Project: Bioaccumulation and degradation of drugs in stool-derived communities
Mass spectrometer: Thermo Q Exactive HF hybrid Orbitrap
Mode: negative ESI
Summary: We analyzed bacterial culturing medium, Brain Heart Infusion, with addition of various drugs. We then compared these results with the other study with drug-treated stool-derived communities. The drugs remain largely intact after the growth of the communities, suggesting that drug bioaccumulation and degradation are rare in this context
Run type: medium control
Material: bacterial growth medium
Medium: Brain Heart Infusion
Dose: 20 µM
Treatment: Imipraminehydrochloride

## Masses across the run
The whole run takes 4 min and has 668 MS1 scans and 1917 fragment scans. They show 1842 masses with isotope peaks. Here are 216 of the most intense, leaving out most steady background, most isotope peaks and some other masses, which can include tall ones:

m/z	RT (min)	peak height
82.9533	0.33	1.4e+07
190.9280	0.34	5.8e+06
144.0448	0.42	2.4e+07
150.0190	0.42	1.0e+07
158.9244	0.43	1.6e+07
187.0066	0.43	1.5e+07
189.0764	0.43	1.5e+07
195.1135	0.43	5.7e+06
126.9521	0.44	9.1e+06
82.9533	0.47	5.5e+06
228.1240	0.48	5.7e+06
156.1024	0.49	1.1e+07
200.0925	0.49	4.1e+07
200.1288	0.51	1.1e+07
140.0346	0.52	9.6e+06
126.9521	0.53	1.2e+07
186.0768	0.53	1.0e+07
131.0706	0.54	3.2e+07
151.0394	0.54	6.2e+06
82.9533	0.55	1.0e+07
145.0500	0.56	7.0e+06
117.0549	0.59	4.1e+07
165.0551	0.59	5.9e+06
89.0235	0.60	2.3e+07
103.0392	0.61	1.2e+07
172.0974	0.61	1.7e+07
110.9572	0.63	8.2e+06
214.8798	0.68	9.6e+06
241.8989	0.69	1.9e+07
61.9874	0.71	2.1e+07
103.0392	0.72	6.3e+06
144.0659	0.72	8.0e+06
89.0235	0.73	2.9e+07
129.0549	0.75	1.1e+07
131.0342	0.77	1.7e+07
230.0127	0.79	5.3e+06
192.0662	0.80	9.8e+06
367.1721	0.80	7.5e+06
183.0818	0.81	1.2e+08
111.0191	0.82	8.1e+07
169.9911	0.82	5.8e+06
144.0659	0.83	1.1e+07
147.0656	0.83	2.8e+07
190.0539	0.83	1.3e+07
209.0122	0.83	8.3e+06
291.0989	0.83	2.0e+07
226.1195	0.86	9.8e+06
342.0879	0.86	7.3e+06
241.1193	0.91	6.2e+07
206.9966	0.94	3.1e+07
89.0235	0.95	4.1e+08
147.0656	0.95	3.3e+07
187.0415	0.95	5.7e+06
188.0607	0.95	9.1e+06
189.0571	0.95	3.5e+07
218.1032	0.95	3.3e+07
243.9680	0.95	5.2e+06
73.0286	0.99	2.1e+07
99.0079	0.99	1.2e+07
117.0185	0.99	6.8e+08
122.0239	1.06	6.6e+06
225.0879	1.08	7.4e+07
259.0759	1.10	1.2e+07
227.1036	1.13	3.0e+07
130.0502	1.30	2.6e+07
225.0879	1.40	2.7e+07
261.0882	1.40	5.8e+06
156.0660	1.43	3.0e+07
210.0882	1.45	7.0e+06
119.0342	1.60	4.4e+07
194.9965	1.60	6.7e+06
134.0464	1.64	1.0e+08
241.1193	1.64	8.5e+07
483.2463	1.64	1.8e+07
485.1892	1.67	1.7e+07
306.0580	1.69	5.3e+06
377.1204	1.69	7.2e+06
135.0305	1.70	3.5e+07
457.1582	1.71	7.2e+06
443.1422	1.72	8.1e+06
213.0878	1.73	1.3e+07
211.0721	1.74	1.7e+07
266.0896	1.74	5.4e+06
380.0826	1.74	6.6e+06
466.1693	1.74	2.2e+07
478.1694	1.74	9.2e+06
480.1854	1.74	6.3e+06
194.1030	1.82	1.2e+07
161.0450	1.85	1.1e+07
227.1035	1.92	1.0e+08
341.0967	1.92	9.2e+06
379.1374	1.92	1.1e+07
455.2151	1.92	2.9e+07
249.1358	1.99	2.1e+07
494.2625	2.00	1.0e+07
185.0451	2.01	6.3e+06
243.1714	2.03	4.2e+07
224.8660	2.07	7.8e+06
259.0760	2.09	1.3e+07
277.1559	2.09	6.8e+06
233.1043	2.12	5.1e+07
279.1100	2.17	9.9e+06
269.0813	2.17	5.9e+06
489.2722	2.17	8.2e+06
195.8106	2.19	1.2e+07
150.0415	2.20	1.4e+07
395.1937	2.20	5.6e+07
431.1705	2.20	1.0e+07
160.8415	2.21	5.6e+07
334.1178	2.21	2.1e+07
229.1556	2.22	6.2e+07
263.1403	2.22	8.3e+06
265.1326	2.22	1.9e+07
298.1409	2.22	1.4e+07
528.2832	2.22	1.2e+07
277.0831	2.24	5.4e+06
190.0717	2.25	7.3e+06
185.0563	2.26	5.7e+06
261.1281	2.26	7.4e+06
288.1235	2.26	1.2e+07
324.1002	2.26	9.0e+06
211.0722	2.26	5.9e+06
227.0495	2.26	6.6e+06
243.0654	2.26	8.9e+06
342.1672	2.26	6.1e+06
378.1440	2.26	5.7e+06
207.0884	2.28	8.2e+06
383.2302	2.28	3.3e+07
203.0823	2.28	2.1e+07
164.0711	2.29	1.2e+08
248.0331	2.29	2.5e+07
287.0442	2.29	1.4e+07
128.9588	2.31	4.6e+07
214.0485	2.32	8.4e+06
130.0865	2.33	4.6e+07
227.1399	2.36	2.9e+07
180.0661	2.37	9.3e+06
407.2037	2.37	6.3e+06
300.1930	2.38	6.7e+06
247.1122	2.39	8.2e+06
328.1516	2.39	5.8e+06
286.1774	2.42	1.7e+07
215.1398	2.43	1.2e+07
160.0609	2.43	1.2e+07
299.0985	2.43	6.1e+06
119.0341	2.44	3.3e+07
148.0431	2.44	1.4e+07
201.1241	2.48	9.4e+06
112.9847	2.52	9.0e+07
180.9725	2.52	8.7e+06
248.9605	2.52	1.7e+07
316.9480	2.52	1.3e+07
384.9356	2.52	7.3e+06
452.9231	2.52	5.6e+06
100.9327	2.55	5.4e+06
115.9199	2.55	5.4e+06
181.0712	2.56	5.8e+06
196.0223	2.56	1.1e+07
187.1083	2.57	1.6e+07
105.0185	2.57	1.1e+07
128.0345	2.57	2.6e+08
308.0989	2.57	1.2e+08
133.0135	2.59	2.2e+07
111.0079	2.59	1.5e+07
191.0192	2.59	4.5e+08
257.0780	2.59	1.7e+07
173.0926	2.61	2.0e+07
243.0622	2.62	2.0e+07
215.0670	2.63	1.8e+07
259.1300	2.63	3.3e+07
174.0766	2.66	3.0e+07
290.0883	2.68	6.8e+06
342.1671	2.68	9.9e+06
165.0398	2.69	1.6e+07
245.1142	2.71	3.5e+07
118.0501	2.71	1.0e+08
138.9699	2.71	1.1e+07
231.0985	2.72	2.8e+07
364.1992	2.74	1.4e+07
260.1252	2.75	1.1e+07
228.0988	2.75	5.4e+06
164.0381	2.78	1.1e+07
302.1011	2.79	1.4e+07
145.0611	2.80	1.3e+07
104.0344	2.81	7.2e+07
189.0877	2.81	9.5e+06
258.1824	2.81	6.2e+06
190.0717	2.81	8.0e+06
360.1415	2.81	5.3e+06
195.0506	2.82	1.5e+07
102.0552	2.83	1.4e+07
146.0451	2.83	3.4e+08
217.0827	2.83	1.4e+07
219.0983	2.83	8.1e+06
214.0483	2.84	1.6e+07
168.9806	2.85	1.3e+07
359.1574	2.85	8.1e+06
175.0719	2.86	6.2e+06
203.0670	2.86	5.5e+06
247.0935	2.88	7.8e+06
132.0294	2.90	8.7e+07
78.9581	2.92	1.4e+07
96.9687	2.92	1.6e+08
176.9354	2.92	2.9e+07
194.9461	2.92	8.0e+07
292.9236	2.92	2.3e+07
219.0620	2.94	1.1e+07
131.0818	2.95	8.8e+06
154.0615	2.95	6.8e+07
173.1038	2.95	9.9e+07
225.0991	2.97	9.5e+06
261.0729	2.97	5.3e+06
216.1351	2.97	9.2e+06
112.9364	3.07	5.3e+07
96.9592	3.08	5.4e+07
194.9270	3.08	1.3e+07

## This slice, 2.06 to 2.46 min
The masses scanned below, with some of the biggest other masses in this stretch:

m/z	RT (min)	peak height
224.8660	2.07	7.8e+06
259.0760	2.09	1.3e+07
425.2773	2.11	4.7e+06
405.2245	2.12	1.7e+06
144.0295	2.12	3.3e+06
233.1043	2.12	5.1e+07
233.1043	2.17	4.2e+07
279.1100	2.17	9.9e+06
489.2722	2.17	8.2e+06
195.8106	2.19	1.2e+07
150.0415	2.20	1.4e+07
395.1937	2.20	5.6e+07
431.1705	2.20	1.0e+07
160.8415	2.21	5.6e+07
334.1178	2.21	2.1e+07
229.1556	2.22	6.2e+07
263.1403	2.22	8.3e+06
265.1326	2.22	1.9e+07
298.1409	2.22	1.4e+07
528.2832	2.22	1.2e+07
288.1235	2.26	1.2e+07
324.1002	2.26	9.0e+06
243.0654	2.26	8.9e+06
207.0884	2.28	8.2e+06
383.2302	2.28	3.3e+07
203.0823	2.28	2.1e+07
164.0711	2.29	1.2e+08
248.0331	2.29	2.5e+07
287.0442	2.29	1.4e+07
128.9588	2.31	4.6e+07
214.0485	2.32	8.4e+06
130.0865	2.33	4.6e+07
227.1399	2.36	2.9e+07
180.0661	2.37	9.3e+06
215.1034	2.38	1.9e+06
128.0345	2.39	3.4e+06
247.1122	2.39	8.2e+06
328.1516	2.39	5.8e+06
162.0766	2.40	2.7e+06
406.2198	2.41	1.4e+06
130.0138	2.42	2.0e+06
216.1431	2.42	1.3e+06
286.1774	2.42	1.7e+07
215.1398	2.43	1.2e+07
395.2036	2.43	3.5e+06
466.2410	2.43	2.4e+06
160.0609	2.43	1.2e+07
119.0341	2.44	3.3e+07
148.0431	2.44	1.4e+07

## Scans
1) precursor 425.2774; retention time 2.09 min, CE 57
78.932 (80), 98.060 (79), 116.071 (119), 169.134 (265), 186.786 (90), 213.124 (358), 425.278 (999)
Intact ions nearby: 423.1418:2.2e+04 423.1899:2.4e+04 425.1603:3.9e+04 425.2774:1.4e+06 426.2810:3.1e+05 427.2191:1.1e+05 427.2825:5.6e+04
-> C21H37N4O5-; most likely C21H38N4O5 as [M-H]-. No structure assigned. Confidence 0.83.
Assigned peaks:
- 425.278 C21H37N4O5- precursor
- 213.124 C10H17N2O3-
- 169.134 C9H17N2O-
- 116.071 C5H10NO2-
- 98.060 C5H8NO-
Ranked candidates for C21H38N4O5 [M-H]-:
- CC(C)CC(NC(=O)C(N)C(C)C)C(=O)N1CCCC1C(=O)NC(C(=O)O)C(C)C (0.11)
- CCC(C)C(NC(=O)C(N)C(C)C)C(=O)N1CCCC1C(=O)NC(C(=O)O)C(C)C (in silico) (0.05)
- CC(C)CC(N)C(=O)NC(C(=O)N1CCCC1C(=O)NC(C(=O)O)C(C)C)C(C)C (in silico) (0.04)
- CCC(C)C(N)C(=O)NC(C(=O)N1CCCC1C(=O)NC(C(=O)O)C(C)C)C(C)C (in silico) (0.03)
- not listed (0.77)

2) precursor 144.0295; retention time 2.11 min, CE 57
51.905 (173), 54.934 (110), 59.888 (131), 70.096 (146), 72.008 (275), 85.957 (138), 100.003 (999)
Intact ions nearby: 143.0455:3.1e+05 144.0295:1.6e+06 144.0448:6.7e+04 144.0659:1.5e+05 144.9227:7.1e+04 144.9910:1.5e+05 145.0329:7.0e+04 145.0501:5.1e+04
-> C5H6NO4-; most likely C5H7NO4 as [M-H]-. No structure assigned. A better scan would help confirm this. Confidence 0.80.
Assigned peaks:
- 100.003 C3H2NO3-
- 72.008 C2H2NO2-

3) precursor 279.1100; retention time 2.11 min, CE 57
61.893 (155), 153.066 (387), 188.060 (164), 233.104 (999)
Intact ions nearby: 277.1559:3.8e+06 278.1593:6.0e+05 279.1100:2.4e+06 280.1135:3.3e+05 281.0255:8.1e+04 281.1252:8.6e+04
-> Ion formula probably C12H15N4O4-. Confidence 0.54.
Assigned peaks:
- 233.104 C11H13N4O2-
- 153.066 C7H9N2O2-

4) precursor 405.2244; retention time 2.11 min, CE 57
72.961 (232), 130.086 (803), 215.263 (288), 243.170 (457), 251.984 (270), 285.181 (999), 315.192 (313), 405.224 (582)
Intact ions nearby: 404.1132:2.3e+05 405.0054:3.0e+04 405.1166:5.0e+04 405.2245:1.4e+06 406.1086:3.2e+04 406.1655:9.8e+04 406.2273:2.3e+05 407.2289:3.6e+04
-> C18H33N2O8-; most likely C18H34N2O8 as [M-H]-. No structure assigned. Confidence 0.80.
Assigned peaks:
- 405.224 C18H33N2O8- precursor
- 315.192 C15H27N2O5-
- 285.181 C14H25N2O4-
- 243.170 C12H23N2O3-
- 130.086 C6H12NO2-

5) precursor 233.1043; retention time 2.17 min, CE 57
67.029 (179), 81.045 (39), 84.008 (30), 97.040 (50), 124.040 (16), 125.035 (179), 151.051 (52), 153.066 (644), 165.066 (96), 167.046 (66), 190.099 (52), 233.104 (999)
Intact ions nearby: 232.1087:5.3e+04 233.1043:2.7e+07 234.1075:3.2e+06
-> Appears at about the same time as scan 3, and together they fit one molecule, C11H14N4O2, as [M+HCOO]- there and [M-H]- here. Level 2: Cyclo(his-pro) | C11H14N4O2 | [M-H]- | O=C1NC(Cc2cnc[nH]2)C(=O)N2CCCC12.
Assigned peaks:
- 233.104 C11H13N4O2- precursor
- 190.099 C10H12N3O-
- 165.066 C8H9N2O2- (*CC1NC(=O)C2CCCN2C1=O)
- 153.066 C7H9N2O2- (*C1NC(=O)C2CCCN2C1=O)
- 151.051 C7H7N2O2- (*C1NC(=O)C2CCCN2C1=O)
- 125.035 C5H5N2O2-
- 124.040 C6H6NO2-
- 97.040 C4H5N2O-
- 84.008 C3H2NO2-
- 81.045 C4H5N2- (*Cc1cnc[nH]1)
- 67.029 C3H3N2-

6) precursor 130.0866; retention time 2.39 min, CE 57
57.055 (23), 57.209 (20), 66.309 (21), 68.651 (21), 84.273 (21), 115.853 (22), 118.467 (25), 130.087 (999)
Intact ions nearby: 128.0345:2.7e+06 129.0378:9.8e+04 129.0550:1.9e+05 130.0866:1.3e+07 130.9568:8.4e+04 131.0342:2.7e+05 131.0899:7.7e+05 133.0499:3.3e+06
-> Ion formula probably C6H12NO2-. A better scan would help confirm this.

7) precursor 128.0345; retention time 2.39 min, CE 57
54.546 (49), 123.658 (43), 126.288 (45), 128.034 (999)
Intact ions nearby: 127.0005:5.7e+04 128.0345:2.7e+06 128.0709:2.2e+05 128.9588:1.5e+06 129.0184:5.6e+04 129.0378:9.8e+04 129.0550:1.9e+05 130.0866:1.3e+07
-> Ion formula probably C5H6NO3-. Possibly formed in the source.

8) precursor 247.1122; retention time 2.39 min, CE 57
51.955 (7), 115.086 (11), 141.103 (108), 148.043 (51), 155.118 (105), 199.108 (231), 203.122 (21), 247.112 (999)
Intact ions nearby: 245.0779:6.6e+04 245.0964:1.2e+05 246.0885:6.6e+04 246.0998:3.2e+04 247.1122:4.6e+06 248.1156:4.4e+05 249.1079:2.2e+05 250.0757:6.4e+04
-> Likely CSCCC(NC(=O)C(N)C(C)C)C(=O)O or a close isomer (C10H20N2O3S, [M-H]-). Confidence 0.84.
Assigned peaks:
- 247.112 C10H19N2O3S- precursor
- 203.122 C9H19N2OS-
- 199.108 C9H15N2O3-
- 155.118 C8H15N2O-
- 148.043 C5H10NO2S-
- 141.103 C7H13N2O-
- 115.086 C5H11N2O-

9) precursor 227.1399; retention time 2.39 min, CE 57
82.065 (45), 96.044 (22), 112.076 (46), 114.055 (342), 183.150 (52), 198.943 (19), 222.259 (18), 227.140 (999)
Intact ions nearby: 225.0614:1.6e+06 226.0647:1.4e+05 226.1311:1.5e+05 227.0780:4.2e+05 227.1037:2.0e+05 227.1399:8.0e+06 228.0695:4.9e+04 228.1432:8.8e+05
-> Likely Leucylproline, CC(C)CC(N)C(=O)N1CCCC1C(=O)O or a close isomer (C11H20N2O3, [M-H]-). Confidence 0.75. Likely class: Carboxylic acids and derivatives.
Assigned peaks:
- 227.140 C11H19N2O3- precursor
- 183.150 C10H19N2O-
- 114.055 C5H8NO2-
- 112.076 C6H10NO-
- 96.044 C5H6NO-
- 82.065 C5H8N-

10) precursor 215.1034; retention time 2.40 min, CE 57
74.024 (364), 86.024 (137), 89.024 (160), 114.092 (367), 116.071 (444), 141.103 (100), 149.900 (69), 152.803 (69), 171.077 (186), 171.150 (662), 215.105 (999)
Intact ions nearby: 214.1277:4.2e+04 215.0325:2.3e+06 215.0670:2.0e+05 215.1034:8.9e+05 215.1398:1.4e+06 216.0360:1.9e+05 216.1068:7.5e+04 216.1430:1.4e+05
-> C9H15N2O4-; most likely C9H16N2O4 as [M-H]-. No structure assigned. Confidence 0.90. Likely class: Carboxylic acids and derivatives. The spectrum may be mixed.
Assigned peaks:
- 215.105 C9H15N2O4- precursor
- 171.077 C7H11N2O3-
- 141.103 C7H13N2O-
- 116.071 C5H10NO2-
- 114.092 C6H12NO-
- 89.024 C3H5O3-
- 86.024 C3H4NO2-
- 74.024 C2H4NO2-

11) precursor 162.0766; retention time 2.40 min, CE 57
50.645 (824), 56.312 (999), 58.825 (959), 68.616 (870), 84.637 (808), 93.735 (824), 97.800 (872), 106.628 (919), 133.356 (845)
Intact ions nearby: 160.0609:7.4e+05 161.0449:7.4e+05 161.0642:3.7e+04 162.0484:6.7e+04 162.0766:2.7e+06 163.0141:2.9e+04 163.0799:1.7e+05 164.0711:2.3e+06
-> Ion formula probably C6H12NO4-. This ion alone may not settle the call. Much of the strong signal is not assigned to this ion.

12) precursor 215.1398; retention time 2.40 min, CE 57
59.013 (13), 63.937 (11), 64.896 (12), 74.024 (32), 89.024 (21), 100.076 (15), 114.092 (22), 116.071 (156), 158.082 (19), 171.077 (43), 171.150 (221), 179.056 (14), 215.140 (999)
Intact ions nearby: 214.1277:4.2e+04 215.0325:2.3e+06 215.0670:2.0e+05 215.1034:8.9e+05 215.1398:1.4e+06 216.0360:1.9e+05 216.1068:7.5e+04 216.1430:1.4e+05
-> Tentatively Valylvaline, CC(C)C(N)C(=O)NC(C(=O)O)C(C)C or a related isomer (C10H20N2O3, [M-H]-). Confidence 0.54. Likely class: Carboxylic acids and derivatives. The spectrum may be mixed.
Assigned peaks:
- 215.140 C10H19N2O3- precursor
- 171.150 C9H19N2O-
- 171.077 C7H11N2O3-
- 158.082 C7H12NO3-
- 116.071 C5H10NO2-
- 114.092 C6H12NO-
- 100.076 C5H10NO-
- 89.024 C3H5O3-
- 74.024 C2H4NO2-
- 59.013 C2H3O2-

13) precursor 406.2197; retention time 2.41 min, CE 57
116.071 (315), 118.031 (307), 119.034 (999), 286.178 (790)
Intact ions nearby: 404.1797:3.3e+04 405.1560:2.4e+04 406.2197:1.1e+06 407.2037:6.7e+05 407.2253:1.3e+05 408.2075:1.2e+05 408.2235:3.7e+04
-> Ion formula probably C15H37NO9P-. A better scan would help confirm this. Confidence 0.79.
Assigned peaks:
- 286.178 C11H29NO5P-
- 119.034 C4H7O4-
- 116.071 C5H10NO2-

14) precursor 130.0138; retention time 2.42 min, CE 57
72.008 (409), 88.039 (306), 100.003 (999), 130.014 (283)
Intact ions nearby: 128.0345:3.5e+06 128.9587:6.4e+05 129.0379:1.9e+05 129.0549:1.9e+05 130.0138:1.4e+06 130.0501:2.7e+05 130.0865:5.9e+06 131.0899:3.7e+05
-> C4H4NO4-; most likely C4H5NO4 as [M-H]-. No structure assigned. Confidence 0.85. The spectrum may be mixed.
Assigned peaks:
- 130.014 C4H4NO4- precursor
- 100.003 C3H2NO3-
- 72.008 C2H2NO2-

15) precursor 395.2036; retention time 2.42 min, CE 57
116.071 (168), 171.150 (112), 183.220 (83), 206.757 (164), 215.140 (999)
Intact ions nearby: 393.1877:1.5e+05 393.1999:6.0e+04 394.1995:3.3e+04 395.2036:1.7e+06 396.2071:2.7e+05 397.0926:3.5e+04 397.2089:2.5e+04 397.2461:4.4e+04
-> Neutral losses: C6H12O6 to 215.140. Tentative formulas, best first: C16H31N2O9-, score 0.13. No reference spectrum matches.

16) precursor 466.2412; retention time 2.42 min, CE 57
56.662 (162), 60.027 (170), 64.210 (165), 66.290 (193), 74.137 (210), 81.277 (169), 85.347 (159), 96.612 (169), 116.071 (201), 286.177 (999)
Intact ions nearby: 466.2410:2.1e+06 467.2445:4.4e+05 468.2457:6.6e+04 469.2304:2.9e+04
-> Ion formula probably C17H41NO11P-. This ion alone may not settle the call. Much of the strong signal is not assigned to this ion.

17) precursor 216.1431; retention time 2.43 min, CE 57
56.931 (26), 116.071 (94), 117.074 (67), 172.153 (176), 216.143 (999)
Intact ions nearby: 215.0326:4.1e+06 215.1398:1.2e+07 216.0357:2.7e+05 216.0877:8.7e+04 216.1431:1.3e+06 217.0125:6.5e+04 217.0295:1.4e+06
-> Composition C10H19N2O3-; not identified further. What was isolated is the M+1 isotope of that ion.

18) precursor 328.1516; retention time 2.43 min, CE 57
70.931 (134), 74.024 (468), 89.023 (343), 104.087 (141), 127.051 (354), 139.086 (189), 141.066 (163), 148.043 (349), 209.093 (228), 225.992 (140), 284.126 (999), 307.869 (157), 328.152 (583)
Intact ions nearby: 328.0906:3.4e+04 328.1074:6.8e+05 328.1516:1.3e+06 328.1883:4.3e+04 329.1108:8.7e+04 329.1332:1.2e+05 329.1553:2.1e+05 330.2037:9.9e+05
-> Reads as metal adduct ion. Confidence 0.56.

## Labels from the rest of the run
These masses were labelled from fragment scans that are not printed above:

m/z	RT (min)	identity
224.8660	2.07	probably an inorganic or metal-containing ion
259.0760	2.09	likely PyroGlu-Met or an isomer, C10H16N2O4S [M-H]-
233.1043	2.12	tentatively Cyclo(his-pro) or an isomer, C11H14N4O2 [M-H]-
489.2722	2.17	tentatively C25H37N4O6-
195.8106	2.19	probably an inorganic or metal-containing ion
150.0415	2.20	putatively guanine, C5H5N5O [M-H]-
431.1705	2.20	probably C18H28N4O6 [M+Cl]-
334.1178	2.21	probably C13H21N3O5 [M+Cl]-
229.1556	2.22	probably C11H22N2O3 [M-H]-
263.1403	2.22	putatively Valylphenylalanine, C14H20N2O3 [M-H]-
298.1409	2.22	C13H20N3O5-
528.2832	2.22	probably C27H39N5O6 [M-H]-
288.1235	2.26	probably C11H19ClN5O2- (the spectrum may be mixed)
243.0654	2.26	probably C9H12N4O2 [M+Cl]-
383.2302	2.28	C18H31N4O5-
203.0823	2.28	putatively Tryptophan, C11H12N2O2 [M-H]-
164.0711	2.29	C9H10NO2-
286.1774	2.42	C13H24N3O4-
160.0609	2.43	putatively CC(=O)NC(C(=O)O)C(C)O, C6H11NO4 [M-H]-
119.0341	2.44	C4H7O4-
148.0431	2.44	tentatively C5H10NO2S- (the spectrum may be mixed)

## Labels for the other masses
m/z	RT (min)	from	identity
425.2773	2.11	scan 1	probably C21H38N4O5 [M-H]-
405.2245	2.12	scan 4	probably C18H34N2O8 [M-H]-
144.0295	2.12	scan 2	probably C5H7NO4 [M-H]-
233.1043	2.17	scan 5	putatively Cyclo(his-pro), C11H14N4O2 [M-H]-
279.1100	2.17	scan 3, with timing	probably [M+HCOO]- of the molecule that gives 233.1043 (putatively Cyclo(his-pro))
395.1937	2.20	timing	probably [M-H]- of the molecule that gives 431.1705 (C18H28N4O6)
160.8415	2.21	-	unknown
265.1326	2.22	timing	probably [M+Cl]- of the molecule that gives 229.1556 (C11H22N2O3)
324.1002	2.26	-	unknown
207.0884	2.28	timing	probably [M-H]- of the molecule that gives 243.0654 (C9H12N4O2)
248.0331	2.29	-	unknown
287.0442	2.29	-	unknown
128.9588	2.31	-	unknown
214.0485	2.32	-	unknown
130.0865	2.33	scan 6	tentatively C6H12NO2-
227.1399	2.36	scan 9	likely Leucylproline or an isomer, C11H20N2O3 [M-H]-
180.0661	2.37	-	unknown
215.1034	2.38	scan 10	probably C9H16N2O4 [M-H]- (the spectrum may be mixed)
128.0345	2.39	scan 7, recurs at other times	tentatively C5H6NO3- (perhaps background, or a peak's tail)
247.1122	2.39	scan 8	likely CSCCC(NC(=O)C(N)C(C)C)C(=O)O or an isomer, C10H20N2O3S [M-H]-
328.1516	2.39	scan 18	probably a metal adduct ion
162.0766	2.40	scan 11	tentatively C6H12NO4- (the spectrum may be mixed)
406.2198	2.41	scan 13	tentatively C15H37NO9P-
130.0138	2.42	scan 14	probably C4H5NO4 [M-H]- (the spectrum may be mixed)
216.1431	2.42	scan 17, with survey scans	probably an isotope peak of 215.1398
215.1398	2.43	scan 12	tentatively Valylvaline or an isomer, C10H20N2O3 [M-H]- (the spectrum may be mixed)
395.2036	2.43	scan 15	unknown
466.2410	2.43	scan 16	tentatively C17H41NO11P- (the spectrum may be mixed)

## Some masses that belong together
- At 2.17 min, 2 masses probably come from one molecule, putatively Cyclo(his-pro) (C11H14N4O2): 233.1043 [M-H]- and 279.1100 [M+HCOO]-.
- At 2.20 min, 2 masses probably come from one molecule, C18H28N4O6: 431.1705 [M+Cl]- and 395.1937 [M-H]-.
- At 2.22 min, 2 masses probably come from one molecule, C11H22N2O3: 229.1556 [M-H]- and 265.1326 [M+Cl]-.
- At 2.26 min, 2 masses probably come from one molecule, C9H12N4O2: 243.0654 [M+Cl]- and 207.0884 [M-H]-.